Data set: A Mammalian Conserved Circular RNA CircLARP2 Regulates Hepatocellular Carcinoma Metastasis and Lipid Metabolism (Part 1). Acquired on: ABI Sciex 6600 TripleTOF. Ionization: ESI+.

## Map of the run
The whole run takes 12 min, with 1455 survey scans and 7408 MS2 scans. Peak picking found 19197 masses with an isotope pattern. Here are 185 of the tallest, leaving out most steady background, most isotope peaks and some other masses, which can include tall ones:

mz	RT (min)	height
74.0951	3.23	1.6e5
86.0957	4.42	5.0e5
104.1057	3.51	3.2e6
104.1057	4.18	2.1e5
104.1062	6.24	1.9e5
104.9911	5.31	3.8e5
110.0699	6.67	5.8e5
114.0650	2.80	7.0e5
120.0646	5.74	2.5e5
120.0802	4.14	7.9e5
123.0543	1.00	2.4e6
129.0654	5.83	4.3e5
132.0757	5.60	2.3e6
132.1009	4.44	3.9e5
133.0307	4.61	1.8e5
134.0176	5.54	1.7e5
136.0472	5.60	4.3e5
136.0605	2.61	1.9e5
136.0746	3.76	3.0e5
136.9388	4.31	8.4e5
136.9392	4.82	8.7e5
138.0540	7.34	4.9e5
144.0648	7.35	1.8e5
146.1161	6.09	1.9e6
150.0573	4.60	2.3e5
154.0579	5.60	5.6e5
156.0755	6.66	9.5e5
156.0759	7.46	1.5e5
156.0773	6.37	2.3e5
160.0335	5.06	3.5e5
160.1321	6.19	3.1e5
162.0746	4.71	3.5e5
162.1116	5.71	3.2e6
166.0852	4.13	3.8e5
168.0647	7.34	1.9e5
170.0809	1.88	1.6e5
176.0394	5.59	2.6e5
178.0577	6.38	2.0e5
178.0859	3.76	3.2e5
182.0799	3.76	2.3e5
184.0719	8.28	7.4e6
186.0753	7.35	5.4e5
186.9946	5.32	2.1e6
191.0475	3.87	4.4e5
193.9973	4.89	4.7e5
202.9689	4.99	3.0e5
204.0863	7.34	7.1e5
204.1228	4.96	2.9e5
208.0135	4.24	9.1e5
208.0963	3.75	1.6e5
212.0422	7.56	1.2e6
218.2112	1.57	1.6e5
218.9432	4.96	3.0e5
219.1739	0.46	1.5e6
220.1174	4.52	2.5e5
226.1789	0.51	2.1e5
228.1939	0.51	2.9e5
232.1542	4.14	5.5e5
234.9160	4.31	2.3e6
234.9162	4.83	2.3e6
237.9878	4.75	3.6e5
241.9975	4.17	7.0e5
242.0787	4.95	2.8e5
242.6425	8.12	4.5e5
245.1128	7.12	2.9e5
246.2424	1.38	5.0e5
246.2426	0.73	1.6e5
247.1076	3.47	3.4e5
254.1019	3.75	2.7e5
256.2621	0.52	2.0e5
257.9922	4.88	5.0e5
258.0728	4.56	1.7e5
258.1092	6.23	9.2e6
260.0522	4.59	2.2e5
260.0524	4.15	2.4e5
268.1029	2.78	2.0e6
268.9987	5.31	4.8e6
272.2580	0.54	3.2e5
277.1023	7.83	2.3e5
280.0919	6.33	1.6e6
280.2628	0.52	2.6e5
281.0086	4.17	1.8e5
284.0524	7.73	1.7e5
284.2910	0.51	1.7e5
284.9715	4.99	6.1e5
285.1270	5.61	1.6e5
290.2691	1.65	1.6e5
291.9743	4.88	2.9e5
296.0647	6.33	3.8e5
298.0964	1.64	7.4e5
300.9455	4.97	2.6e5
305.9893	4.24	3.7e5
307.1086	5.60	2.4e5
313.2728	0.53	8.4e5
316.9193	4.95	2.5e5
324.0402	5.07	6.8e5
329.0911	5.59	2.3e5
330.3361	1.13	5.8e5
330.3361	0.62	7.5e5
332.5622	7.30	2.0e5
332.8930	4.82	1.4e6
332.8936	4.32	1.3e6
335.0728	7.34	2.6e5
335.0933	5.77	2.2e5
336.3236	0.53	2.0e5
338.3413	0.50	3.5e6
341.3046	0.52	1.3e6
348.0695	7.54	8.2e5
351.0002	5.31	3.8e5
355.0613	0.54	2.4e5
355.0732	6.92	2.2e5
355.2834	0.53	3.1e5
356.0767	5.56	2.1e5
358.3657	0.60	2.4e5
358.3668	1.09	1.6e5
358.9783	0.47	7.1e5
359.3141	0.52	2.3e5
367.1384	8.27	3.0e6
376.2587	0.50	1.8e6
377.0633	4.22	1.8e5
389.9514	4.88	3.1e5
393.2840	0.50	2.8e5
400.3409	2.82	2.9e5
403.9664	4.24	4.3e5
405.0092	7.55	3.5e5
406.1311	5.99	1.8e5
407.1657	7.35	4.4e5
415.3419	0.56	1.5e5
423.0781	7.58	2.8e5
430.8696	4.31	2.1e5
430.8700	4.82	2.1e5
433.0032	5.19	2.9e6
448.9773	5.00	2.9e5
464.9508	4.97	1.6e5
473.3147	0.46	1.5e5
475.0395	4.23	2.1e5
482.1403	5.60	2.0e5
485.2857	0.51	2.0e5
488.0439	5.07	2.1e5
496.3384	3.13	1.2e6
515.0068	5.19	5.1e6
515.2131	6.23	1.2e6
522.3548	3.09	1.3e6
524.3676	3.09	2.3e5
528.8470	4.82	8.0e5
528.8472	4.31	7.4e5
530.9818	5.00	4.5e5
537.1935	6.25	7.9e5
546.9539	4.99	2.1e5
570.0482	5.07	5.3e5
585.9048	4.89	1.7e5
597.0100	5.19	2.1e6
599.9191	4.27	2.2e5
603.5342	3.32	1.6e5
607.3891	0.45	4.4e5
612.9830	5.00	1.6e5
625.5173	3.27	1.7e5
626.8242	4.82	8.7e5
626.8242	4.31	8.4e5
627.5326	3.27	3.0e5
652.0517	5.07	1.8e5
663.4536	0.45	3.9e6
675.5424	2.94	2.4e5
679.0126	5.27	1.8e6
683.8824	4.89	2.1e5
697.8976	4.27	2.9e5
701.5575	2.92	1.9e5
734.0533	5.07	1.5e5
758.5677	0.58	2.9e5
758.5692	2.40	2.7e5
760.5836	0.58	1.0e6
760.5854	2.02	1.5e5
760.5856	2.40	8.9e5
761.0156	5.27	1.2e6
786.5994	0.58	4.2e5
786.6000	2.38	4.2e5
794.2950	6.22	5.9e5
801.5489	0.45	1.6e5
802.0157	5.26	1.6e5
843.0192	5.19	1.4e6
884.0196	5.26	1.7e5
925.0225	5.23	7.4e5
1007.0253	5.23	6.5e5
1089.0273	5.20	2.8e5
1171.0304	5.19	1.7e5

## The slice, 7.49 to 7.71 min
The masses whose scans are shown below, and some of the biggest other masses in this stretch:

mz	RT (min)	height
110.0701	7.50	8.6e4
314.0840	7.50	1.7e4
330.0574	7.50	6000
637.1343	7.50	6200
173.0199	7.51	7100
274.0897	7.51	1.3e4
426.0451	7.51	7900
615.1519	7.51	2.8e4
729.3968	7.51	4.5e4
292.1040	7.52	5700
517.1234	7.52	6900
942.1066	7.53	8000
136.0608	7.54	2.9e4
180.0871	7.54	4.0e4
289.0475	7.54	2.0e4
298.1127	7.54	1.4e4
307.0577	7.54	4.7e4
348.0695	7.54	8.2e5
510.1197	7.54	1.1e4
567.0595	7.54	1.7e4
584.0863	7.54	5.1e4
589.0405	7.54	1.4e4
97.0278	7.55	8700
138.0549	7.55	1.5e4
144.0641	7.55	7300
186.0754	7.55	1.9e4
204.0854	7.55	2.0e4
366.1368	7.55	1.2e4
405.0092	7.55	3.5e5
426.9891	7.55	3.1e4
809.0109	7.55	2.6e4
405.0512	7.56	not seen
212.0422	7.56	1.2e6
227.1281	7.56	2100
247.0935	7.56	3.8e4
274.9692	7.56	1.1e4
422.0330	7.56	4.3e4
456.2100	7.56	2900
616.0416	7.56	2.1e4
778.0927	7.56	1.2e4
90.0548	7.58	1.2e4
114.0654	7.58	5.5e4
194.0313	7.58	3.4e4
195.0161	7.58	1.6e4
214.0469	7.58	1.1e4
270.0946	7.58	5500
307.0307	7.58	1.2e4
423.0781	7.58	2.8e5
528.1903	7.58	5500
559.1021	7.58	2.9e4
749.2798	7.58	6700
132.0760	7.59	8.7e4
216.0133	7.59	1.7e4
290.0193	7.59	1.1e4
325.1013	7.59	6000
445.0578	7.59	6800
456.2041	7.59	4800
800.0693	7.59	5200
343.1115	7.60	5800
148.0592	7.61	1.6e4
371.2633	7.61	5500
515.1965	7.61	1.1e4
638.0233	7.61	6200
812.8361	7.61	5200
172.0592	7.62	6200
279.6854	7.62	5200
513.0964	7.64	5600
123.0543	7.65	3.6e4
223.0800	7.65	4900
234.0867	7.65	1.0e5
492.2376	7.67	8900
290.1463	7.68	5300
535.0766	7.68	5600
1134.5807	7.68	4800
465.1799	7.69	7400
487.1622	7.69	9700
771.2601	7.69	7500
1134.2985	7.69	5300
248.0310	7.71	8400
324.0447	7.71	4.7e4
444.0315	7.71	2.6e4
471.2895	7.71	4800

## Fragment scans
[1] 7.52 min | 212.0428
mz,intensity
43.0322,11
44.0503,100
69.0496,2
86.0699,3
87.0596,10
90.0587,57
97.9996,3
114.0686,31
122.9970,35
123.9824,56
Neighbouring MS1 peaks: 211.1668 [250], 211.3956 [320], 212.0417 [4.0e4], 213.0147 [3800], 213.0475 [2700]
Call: C4H10N3O5P, seen as [M+H]+. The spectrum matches Phosphocreatine, P(=O)(O)(O)NC(=N)N(C)CC(=O)O (MSI level 2). Stereochemistry is not determined. Belongs to Organic acids and derivatives > Carboxylic acids and derivatives.
Fragment ions:
- 44.0503 C2H6N+ (C2H5N2O5P lost)

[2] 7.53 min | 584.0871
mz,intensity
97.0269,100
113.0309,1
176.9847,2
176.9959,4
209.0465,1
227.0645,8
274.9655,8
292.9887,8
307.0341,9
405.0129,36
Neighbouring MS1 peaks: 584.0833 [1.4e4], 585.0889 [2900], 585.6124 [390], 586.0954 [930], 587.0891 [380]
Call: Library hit: Uridine diphosphate glucose; C15H24N2O17P2; [M+NH4]+; O=c1ccn(C2OC(COP(=O)(O)OP(=O)(O)OC3OC(CO)C(O)C(O)C3O)C(O)C2O)c(=O)[nH]1. Regioisomers cannot be ruled out by MS2. Class: Pyrimidine nucleotides.
Fragment ions:
- 227.0645 C9H11N2O5+

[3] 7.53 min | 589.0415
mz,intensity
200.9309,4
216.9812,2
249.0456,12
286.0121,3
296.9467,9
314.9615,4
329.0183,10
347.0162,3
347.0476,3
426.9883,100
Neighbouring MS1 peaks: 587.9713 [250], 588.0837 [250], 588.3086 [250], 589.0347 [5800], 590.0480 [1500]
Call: Appears at about the same time as scan 2, and the two masses fit one molecule, C15H24N2O17P2, as [M+NH4]+ there and [M+Na]+ here. The ion is then C15H24N2NaO17P2+.

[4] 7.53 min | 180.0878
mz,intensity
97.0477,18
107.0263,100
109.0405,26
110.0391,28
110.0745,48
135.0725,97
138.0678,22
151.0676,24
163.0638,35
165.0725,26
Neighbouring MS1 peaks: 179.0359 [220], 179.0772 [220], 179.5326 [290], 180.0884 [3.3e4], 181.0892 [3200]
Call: Best ion formula, uncertain: C7H10N5O+. A better scan would help confirm this. Much of the strong signal is not assigned to this ion.

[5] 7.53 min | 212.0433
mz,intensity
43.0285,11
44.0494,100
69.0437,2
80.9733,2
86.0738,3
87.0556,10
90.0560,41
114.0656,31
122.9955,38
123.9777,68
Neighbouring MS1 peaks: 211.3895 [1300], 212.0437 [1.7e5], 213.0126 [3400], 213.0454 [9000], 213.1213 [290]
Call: C4H10N3O5P, seen as [M+H]+. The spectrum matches Phosphocreatine, CN(CC(=O)O)C(=N)NP(=O)(O)O (MSI level 2). A positional isomer or stereoisomer could give the same spectrum.
Fragment ions:
- 44.0494 C2H6N+ (C2H5N2O5P lost)
- 87.0556 C3H7N2O+ (CH4NO4P lost)
- 90.0560 C3H8NO2+ (CH3N2O3P lost)
- 114.0656 C4H8N3O+ (H3PO4 lost)
- 123.9777 CH3NO4P+ (C3H8N2O lost)

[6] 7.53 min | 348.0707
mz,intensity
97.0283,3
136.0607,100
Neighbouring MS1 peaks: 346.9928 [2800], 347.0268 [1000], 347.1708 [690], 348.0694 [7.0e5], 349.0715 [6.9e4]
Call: [M+H]+ of C10H14N5O7P; a weak lead is adenosine 5'-monophosphate, Nc1ncnc2c1ncn2C1OC(COP(=O)(O)O)C(O)C1O or something close to it. (p = 0.64).
Structure candidates for C10H14N5O7P [M+H]+, most likely first:
- adenosine 5'-monophosphate, Nc1ncnc2c1ncn2C1OC(COP(=O)(O)O)C(O)C1O (0.48)
- not listed (0.52)

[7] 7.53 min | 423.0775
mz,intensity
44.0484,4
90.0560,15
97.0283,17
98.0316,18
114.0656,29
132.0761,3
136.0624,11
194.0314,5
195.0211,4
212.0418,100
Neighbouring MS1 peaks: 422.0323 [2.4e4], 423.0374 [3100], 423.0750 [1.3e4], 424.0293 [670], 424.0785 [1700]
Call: Comes out with scan 1, and the two masses fit one molecule, C4H10N3O5P, as [M+H]+ there and [2M+H]+ here. So this ion is probably C8H21N6O10P2+.
Fragment ions:
- 44.0484 C2H6N+
- 90.0560 C3H8NO2+
- 114.0656 C4H8N3O+

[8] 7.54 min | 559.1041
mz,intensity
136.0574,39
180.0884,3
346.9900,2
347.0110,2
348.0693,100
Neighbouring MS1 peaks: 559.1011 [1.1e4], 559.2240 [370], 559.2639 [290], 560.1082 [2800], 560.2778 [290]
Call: Formula candidates: C18H25N4NaO13P+ 0.10.

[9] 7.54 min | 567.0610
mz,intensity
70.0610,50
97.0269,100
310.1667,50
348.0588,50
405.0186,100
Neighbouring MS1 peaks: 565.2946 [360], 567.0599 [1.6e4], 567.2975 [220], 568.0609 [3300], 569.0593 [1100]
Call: [M+H]+ of C15H24N2O17P2; a weak lead is Uridine diphosphate glucose, O=c1nc(O)ccn1C1OC(COP(=O)(O)OP(=O)(O)OC2OC(CO)C(O)C(O)C2O)C(O)C1O or something close to it. (p = 0.53). Likely class: Pyrimidine nucleotides. A better scan would help confirm this.
Fragment ions:
- 97.0269 C5H5O2+
- 348.0588 C9H20NO9P2+

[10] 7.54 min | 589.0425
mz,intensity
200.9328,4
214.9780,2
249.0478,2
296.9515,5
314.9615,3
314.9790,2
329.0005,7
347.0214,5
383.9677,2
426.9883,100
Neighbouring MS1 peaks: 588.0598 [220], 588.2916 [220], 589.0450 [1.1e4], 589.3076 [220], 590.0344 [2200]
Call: Appears at about the same time as scan 2, and together they fit one molecule, C15H24N2O17P2, as [M+NH4]+ there and [M+Na]+ here. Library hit: Uridine diphosphate glucose; C15H24N2O17P2; [M+Na]+; O=P(O)(OC1OC(CO)C(O)C(O)C1O)OP(=O)(O)OCC1OC(n2ccc(=O)[nH]c2=O)C(O)C1O. Isomers are not excluded. Class: Pyrimidine nucleotides.
Fragment ions:
- 200.9328 C2H3O7P2+

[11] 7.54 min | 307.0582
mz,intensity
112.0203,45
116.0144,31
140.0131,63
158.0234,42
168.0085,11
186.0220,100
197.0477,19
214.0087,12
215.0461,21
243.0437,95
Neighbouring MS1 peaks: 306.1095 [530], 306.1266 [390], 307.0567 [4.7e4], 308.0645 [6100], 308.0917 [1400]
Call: Likely formula C10H14N2O7S ([M+H]+, ion C10H15N2O7S+). A better scan would help confirm this. (p = 0.91).
Fragment ions:
- 112.0203 C5H6NS+ (C5H9NO7 lost)
- 186.0220 C7H8NO3S+ (C3H7NO4 lost)
- 197.0477 C6H13O5S+ (C4H2N2O2 lost)
- 243.0437 C9H11N2O4S+ (CH2O2 + H2O lost)

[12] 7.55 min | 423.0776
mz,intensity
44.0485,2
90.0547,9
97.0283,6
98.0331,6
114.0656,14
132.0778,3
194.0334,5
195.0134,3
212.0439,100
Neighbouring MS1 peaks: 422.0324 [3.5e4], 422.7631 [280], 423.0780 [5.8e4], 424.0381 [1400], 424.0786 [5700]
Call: Elutes with scan 1, and together they fit one molecule, C4H10N3O5P, as [M+H]+ there and [2M+H]+ here. So this ion is probably C8H21N6O10P2+.
Fragment ions:
- 90.0547 C3H8NO2+
- 114.0656 C4H8N3O+

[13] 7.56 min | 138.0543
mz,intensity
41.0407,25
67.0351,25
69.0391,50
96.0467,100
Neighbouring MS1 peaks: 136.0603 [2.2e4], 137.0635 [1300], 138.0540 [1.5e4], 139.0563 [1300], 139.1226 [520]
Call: Ion formula C7H8NO2+; adduct and structure open. A better scan would help confirm this. Much of the strong signal is not assigned to this ion.

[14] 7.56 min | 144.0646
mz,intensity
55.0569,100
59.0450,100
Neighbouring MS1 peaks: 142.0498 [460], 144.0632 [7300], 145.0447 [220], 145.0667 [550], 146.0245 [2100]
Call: Best ion formula, uncertain: C6H10NO3+. A better scan would help confirm this. Much of the strong signal is not assigned to this ion.

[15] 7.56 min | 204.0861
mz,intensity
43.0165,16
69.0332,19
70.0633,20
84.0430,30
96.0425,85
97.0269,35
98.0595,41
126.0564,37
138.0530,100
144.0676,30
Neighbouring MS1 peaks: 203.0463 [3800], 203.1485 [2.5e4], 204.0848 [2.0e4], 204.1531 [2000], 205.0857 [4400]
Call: Ion formula C8H14NO5+; adduct and structure open. This ion alone may not settle the call. (p = 0.98).
Fragment ions:
- 43.0165 C2H3O+ (C6H11NO4 lost)
- 69.0332 C4H5O+ (C4H9NO4 lost)
- 84.0430 C4H6NO+ (C4H8O4 lost)
- 97.0269 C5H5O2+ (C3H9NO3 lost)
- 98.0595 C5H8NO+ (C3H6O4 lost)

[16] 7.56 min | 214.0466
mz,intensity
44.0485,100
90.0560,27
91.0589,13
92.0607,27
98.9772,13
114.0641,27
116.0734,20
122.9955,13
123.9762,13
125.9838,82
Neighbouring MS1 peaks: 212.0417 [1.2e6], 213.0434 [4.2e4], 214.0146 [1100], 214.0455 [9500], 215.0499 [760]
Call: Best ion formula, uncertain: C5H13NO6P+. This ion alone may not settle the call. Much of the strong signal is not assigned to this ion.

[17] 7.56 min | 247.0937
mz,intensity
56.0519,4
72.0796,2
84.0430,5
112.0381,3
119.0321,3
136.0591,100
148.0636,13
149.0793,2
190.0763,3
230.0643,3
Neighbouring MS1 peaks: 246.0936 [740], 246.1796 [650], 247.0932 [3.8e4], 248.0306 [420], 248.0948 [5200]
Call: Ion formula C10H11N6O2+; adduct and structure open. A better scan would help confirm this. Much of the strong signal is not assigned to this ion.

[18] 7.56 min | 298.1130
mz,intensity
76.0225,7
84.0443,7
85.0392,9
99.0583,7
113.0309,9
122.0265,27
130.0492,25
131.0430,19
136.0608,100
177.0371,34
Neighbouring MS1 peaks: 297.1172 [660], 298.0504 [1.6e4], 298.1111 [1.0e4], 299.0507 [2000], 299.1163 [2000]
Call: Mass differences fit C6H10O5 to 136.0608. Low-mass fragments fit 85.0392 C3H5N2O+, 84.0443 C4H6NO+. The spectrum may be mixed.

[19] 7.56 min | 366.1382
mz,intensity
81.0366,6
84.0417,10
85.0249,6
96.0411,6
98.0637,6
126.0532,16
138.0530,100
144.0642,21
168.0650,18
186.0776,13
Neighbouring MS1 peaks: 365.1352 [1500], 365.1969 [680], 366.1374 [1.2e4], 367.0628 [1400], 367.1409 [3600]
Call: [M+H-H2O]+ of C14H25NO11; a weak lead is Gal.beta.1-4GlcNAc, CC(=O)NC1C(O)OC(CO)C(OC2OC(CO)C(O)C(O)C2O)C1O or something close to it. (p = 0.61). Likely class: Organooxygen compounds. A better scan would help confirm this.
Fragment ions:
- 126.0532 C6H8NO2+
- 144.0642 C6H10NO3+
- 168.0650 C8H10NO3+ (C6H14O7 lost)

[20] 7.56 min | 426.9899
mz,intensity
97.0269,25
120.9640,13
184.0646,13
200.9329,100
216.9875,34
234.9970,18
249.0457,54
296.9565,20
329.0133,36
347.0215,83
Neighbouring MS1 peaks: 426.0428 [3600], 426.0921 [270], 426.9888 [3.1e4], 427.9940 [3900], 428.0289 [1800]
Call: C9H14N2O12P2, seen as [M+Na]+. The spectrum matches Uridine 5'-diphosphate, O=c1ccn(C2OC(COP(=O)(O)OP(=O)(O)O)C(O)C2O)c(=O)[nH]1 (MSI level 2). Stereochemistry is not determined. Class: Pyrimidine nucleotides.
Fragment ions:
- 200.9329 C2H3O7P2+
- 296.9565 C7H7O9P2+ (C2H7N2NaO3 lost)
- 329.0133 C9H11N2NaO8P+ (H3PO4 lost)
- 347.0215 C9H13N2NaO9P+ (HPO3 lost)

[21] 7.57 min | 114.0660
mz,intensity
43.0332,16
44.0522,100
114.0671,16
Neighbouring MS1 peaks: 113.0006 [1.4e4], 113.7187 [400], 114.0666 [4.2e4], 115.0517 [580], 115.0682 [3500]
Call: Comes out with scan 5, which has this ion among its fragments, so it may be a piece formed before the scan. Going by this scan only: Ion formula C4H8N3O+; adduct and structure open. This ion alone may not settle the call. Much of the strong signal is not assigned to this ion.

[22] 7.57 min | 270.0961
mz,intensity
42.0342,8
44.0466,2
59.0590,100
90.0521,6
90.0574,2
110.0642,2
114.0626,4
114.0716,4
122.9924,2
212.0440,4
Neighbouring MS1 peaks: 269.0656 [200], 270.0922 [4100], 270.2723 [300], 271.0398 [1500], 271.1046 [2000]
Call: Low-mass fragments fit 59.0590 C2H7N2+, 42.0342 C2H4N+.

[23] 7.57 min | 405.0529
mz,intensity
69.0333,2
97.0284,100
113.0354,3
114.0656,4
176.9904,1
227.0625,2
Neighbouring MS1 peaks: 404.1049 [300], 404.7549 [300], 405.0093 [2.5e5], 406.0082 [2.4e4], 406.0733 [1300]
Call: Formula candidates: C13H17N4O7S2+ 0.14.

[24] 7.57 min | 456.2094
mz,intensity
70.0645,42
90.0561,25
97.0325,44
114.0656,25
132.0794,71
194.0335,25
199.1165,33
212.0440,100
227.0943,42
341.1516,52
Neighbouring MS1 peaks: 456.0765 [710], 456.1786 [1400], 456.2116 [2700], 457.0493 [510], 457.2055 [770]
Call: Low-mass fragments fit 90.0561 C3H8NO2+, 70.0645 C4H8N+.

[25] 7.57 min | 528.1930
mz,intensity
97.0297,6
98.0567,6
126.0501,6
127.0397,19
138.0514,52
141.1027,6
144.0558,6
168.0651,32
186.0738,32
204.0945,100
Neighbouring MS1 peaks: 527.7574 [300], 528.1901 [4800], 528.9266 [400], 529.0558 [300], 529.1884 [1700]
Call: Ion formula C20H34NO15+; adduct and structure open. (p = 0.97). Likely class: Organooxygen compounds. A better scan would help confirm this.
Fragment ions:
- 127.0397 C6H7O3+
- 168.0651 C8H10NO3+

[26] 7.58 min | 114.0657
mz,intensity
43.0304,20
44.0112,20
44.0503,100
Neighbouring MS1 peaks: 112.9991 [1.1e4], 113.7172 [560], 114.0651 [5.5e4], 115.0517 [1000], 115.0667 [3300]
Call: Comes out with scan 5, whose fragments include this mass, so it may be a piece formed before the scan. Without that clue: Ion formula C4H8N3O+; adduct and structure open. Possibly formed in the source. (p = 1.00).
Fragment ions:
- 44.0503 C2H6N+ (C2H2N2O lost)

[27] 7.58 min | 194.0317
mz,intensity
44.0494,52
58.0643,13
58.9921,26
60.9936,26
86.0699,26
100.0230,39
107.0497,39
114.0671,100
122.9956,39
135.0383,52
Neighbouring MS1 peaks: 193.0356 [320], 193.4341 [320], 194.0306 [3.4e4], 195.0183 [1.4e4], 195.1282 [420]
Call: Ion formula C4H9N3O4P+; adduct and structure open. (p = 0.93).
Fragment ions:
- 44.0494 C2H6N+ (C2H3N2O4P lost)
- 58.0643 C3H8N+ (CHN2O4P lost)
- 86.0699 C3H8N3+ (CHO4P lost)
- 114.0671 C4H8N3O+ (HPO3 lost)

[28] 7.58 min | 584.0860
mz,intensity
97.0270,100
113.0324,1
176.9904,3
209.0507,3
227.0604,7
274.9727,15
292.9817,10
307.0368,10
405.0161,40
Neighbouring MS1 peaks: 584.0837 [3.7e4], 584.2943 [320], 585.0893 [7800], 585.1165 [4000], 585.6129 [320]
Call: Putatively Uridine diphosphate glucose (C15H24N2O17P2, [M+NH4]+): O=c1ccn(C2OC(COP(=O)(O)OP(=O)(O)OC3OC(CO)C(O)C(O)C3O)C(O)C2O)c(=O)[nH]1 A positional isomer or stereoisomer could give the same spectrum. Compound class: Pyrimidine nucleotides.

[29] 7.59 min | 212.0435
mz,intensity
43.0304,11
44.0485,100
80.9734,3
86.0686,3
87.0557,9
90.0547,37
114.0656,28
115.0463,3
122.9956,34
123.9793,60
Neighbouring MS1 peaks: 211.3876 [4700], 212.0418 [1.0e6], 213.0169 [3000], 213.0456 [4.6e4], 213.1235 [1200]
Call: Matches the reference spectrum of Phosphocreatine. Formula C4H10N3O5P, ion [M+H]+, structure CN(CC(=O)O)C(=N)NP(=O)(O)O. Regioisomers cannot be ruled out by MS2.
Fragment ions:
- 44.0485 C2H6N+ (C2H5N2O5P lost)
- 87.0557 C3H7N2O+ (CH4NO4P lost)
- 90.0547 C3H8NO2+ (CH3N2O3P lost)
- 114.0656 C4H8N3O+ (H3PO4 lost)
- 123.9793 CH3NO4P+ (C3H8N2O lost)

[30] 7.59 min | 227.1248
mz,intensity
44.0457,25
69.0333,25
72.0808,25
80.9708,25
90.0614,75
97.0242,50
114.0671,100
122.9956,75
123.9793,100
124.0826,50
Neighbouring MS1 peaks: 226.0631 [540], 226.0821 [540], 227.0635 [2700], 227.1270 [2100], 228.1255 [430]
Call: Ion formula C8H15N6O2+; adduct and structure open. This ion alone may not settle the call. Much of the strong signal is not assigned to this ion. The spectrum may be mixed.

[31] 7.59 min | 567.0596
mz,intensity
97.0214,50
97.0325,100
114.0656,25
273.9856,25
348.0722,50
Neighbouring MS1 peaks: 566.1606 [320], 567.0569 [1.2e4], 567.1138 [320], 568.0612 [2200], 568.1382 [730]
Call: [M+H]+ of C15H24N2O17P2; a weak lead is Uridine diphosphate glucose, O=c1nc(O)ccn1C1OC(COP(=O)(O)OP(=O)(O)OC2OC(CO)C(O)C(O)C2O)C(O)C1O or something close to it. (p = 0.58). Likely class: Pyrimidine nucleotides. A better scan would help confirm this.
Fragment ions:
- 273.9856 C5H10NO8P2+

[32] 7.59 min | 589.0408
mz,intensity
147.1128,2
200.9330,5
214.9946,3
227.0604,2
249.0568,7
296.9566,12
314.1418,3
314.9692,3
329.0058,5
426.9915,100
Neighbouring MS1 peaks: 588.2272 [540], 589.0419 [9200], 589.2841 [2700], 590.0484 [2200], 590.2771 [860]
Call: Elutes with scan 2, and together they fit one molecule, C15H24N2O17P2, as [M+NH4]+ there and [M+Na]+ here. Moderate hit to Uridine diphosphate glucose, O=c1ccn(C2OC(COP(=O)(O)OP(=O)(O)OC3OC(CO)C(O)C(O)C3O)C(O)C2O)c(=O)[nH]1; C15H24N2O17P2 as [M+Na]+. The formula is firmer than the structure. (Pyrimidine nucleotides).
Fragment ions:
- 200.9330 C2H3O7P2+
- 426.9915 C9H14N2NaO12P2+ (C6H10O5 lost)

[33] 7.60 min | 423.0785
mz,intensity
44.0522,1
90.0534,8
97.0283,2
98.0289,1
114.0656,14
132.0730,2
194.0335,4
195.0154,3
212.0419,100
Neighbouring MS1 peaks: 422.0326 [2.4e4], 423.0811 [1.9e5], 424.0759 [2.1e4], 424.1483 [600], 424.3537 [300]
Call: Comes out with scan 1, and the two masses fit one molecule, C4H10N3O5P, as [M+H]+ there and [2M+H]+ here. That would make the ion C8H21N6O10P2+.
Fragment ions:
- 114.0656 C4H8N3O+

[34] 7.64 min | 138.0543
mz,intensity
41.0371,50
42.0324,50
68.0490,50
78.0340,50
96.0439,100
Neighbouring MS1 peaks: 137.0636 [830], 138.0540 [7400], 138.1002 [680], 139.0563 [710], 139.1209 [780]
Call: Ion formula C7H8NO2+; adduct and structure open. A better scan would help confirm this. (p = 0.98).
Fragment ions:
- 41.0371 C3H5+ (C4H3NO2 lost)
- 42.0324 C2H4N+ (C5H4O2 lost)
- 68.0490 C4H6N+ (C3H2O2 lost)
- 78.0340 C5H4N+ (C2H4O2 lost)
- 96.0439 C5H6NO+ (C2H2O lost)

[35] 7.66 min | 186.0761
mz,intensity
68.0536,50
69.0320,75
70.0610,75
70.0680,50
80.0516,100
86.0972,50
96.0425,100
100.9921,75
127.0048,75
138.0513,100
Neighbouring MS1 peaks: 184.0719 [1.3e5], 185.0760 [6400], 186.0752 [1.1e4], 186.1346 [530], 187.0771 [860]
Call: Ion formula C8H12NO4+; adduct and structure open. Much of the strong signal is not assigned to this ion.

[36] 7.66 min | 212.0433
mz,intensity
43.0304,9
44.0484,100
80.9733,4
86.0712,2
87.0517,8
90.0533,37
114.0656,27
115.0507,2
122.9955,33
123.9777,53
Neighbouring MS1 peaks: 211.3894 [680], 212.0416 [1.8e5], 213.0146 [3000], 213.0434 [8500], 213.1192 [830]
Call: C4H10N3O5P, seen as [M+H]+. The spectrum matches Phosphocreatine, CN(CC(=O)O)C(=N)NP(=O)(O)O (MSI level 2).
Fragment ions:
- 44.0484 C2H6N+ (C2H5N2O5P lost)
- 90.0533 C3H8NO2+ (CH3N2O3P lost)
- 114.0656 C4H8N3O+ (H3PO4 lost)
- 123.9777 CH3NO4P+ (C3H8N2O lost)

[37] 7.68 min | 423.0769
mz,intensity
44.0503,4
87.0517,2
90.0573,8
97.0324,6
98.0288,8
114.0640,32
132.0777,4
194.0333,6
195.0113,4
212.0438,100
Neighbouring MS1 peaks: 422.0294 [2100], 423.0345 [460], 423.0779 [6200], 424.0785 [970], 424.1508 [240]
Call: Comes out with scan 1, and together they fit one molecule, C4H10N3O5P, as [M+H]+ there and [2M+H]+ here. So this ion is probably C8H21N6O10P2+.

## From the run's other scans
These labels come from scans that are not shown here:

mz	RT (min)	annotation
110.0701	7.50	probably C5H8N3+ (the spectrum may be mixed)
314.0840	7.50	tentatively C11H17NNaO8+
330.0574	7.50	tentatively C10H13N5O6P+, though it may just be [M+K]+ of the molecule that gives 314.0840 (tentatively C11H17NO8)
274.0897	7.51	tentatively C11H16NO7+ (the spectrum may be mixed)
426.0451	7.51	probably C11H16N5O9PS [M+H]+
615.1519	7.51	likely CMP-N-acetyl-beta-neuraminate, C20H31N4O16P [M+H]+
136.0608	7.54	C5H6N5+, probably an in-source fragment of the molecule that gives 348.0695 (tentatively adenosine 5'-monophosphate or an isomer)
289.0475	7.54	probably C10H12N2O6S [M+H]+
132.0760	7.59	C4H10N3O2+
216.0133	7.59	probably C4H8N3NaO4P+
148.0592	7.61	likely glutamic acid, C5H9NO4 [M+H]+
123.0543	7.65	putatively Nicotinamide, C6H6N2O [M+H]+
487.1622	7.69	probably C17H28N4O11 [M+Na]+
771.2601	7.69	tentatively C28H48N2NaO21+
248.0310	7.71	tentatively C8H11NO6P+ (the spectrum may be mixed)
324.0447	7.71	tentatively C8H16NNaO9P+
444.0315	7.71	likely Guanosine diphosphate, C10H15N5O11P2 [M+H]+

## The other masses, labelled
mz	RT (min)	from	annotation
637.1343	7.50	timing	probably [M+Na]+ of the molecule that gives 615.1519 (likely CMP-N-acetyl-beta-neuraminate)
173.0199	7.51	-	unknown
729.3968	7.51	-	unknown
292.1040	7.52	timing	probably [M+H]+ of the molecule that gives 314.0840 (tentatively C11H17NO8)
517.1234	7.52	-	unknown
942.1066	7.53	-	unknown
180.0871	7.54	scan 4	tentatively C7H10N5O+ (the spectrum may be mixed)
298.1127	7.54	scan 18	unknown
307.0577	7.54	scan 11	probably C10H14N2O7S [M+H]+
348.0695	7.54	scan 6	tentatively adenosine 5'-monophosphate or an isomer, C10H14N5O7P [M+H]+
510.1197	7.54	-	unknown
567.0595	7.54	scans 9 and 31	tentatively Uridine diphosphate glucose or an isomer, C15H24N2O17P2 [M+H]+
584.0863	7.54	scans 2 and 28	putatively Uridine diphosphate glucose or an isomer, C15H24N2O17P2 [M+NH4]+
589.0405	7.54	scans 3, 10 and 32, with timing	probably [M+Na]+ of the molecule that gives 584.0863 (putatively Uridine diphosphate glucose or an isomer)
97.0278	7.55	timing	probably an in-source fragment of the molecule that gives 584.0863 (putatively Uridine diphosphate glucose or an isomer)
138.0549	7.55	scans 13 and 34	probably C7H8NO2+ (the spectrum may be mixed)
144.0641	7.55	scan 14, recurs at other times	tentatively C6H10NO3+ (the spectrum may be mixed) (perhaps background, or a peak's tail)
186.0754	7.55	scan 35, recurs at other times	probably C8H12NO4+ (the spectrum may be mixed) (perhaps background, or a peak's tail)
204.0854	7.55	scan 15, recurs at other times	probably C8H14NO5+ (perhaps background, or a peak's tail)
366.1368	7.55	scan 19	tentatively Gal.beta.1-4GlcNAc or an isomer, C14H25NO11 [M+H-H2O]+
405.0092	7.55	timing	probably [M+H]+ of the molecule that gives 426.9891 (putatively Uridine 5'-diphosphate)
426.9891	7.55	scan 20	putatively Uridine 5'-diphosphate, C9H14N2O12P2 [M+Na]+
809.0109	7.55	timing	probably [2M+H]+ of the molecule that gives 426.9891 (putatively Uridine 5'-diphosphate)
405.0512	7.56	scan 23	unknown
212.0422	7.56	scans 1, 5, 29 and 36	putatively Phosphocreatine, C4H10N3O5P [M+H]+
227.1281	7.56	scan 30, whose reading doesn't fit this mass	unknown
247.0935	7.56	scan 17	probably C10H11N6O2+ (the spectrum may be mixed)
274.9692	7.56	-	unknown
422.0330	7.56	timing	probably [M+NH4]+ of the molecule that gives 426.9891 (putatively Uridine 5'-diphosphate)
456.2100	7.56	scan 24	unknown
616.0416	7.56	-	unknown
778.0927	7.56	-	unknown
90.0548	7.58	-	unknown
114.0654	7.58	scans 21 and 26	probably C4H8N3O+ (the spectrum may be mixed)
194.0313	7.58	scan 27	C4H9N3O4P+
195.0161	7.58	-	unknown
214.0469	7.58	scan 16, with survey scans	probably an isotope peak of 212.0422, and not the ion that its scan alone suggests
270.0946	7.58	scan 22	unknown
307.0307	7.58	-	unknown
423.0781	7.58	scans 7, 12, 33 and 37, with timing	probably [2M+H]+ of the molecule that gives 212.0422 (putatively Phosphocreatine)
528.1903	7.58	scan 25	probably C20H34NO15+
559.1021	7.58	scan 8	unknown
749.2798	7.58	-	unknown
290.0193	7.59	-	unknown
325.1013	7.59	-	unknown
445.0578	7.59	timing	probably [2M+Na]+ of the molecule that gives 212.0422 (putatively Phosphocreatine)
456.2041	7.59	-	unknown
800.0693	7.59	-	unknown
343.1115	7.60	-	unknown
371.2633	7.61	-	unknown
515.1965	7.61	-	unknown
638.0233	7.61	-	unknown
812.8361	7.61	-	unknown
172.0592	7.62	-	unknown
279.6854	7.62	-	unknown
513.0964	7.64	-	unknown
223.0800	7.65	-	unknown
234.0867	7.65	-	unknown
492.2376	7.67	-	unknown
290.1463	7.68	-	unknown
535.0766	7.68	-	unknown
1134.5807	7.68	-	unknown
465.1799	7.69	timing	probably [M+H]+ of the molecule that gives 487.1622 (C17H28N4O11)
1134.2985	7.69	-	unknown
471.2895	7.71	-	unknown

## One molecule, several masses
- At 7.50 min, 2 masses probably come from one molecule, C11H17NO8: 314.0840 [M+Na]+ and 292.1040 [M+H]+.
- At 7.51 min, 2 masses probably come from one molecule, likely CMP-N-acetyl-beta-neuraminate (C20H31N4O16P): 615.1519 [M+H]+ and 637.1343 [M+Na]+.
- At 7.54 min, 3 masses probably come from one molecule, putatively Uridine diphosphate glucose or an isomer (C15H24N2O17P2): 584.0863 [M+NH4]+, 589.0405 [M+Na]+ and 97.0278 fragment.
- At 7.54 min, 2 masses probably come from one molecule, tentatively adenosine 5'-monophosphate or an isomer (C10H14N5O7P): 348.0695 [M+H]+ and 136.0608 fragment.
- At 7.55 min, 4 masses probably come from one molecule, putatively Uridine 5'-diphosphate (C9H14N2O12P2): 426.9891 [M+Na]+, 405.0092 [M+H]+, 422.0330 [M+NH4]+ and 809.0109 [2M+H]+.
- At 7.56 min, 3 masses probably come from one molecule, putatively Phosphocreatine (C4H10N3O5P): 212.0422 [M+H]+, 423.0781 [2M+H]+ and 445.0578 [2M+Na]+.
- At 7.69 min, 2 masses probably come from one molecule, C17H28N4O11: 487.1622 [M+Na]+ and 465.1799 [M+H]+.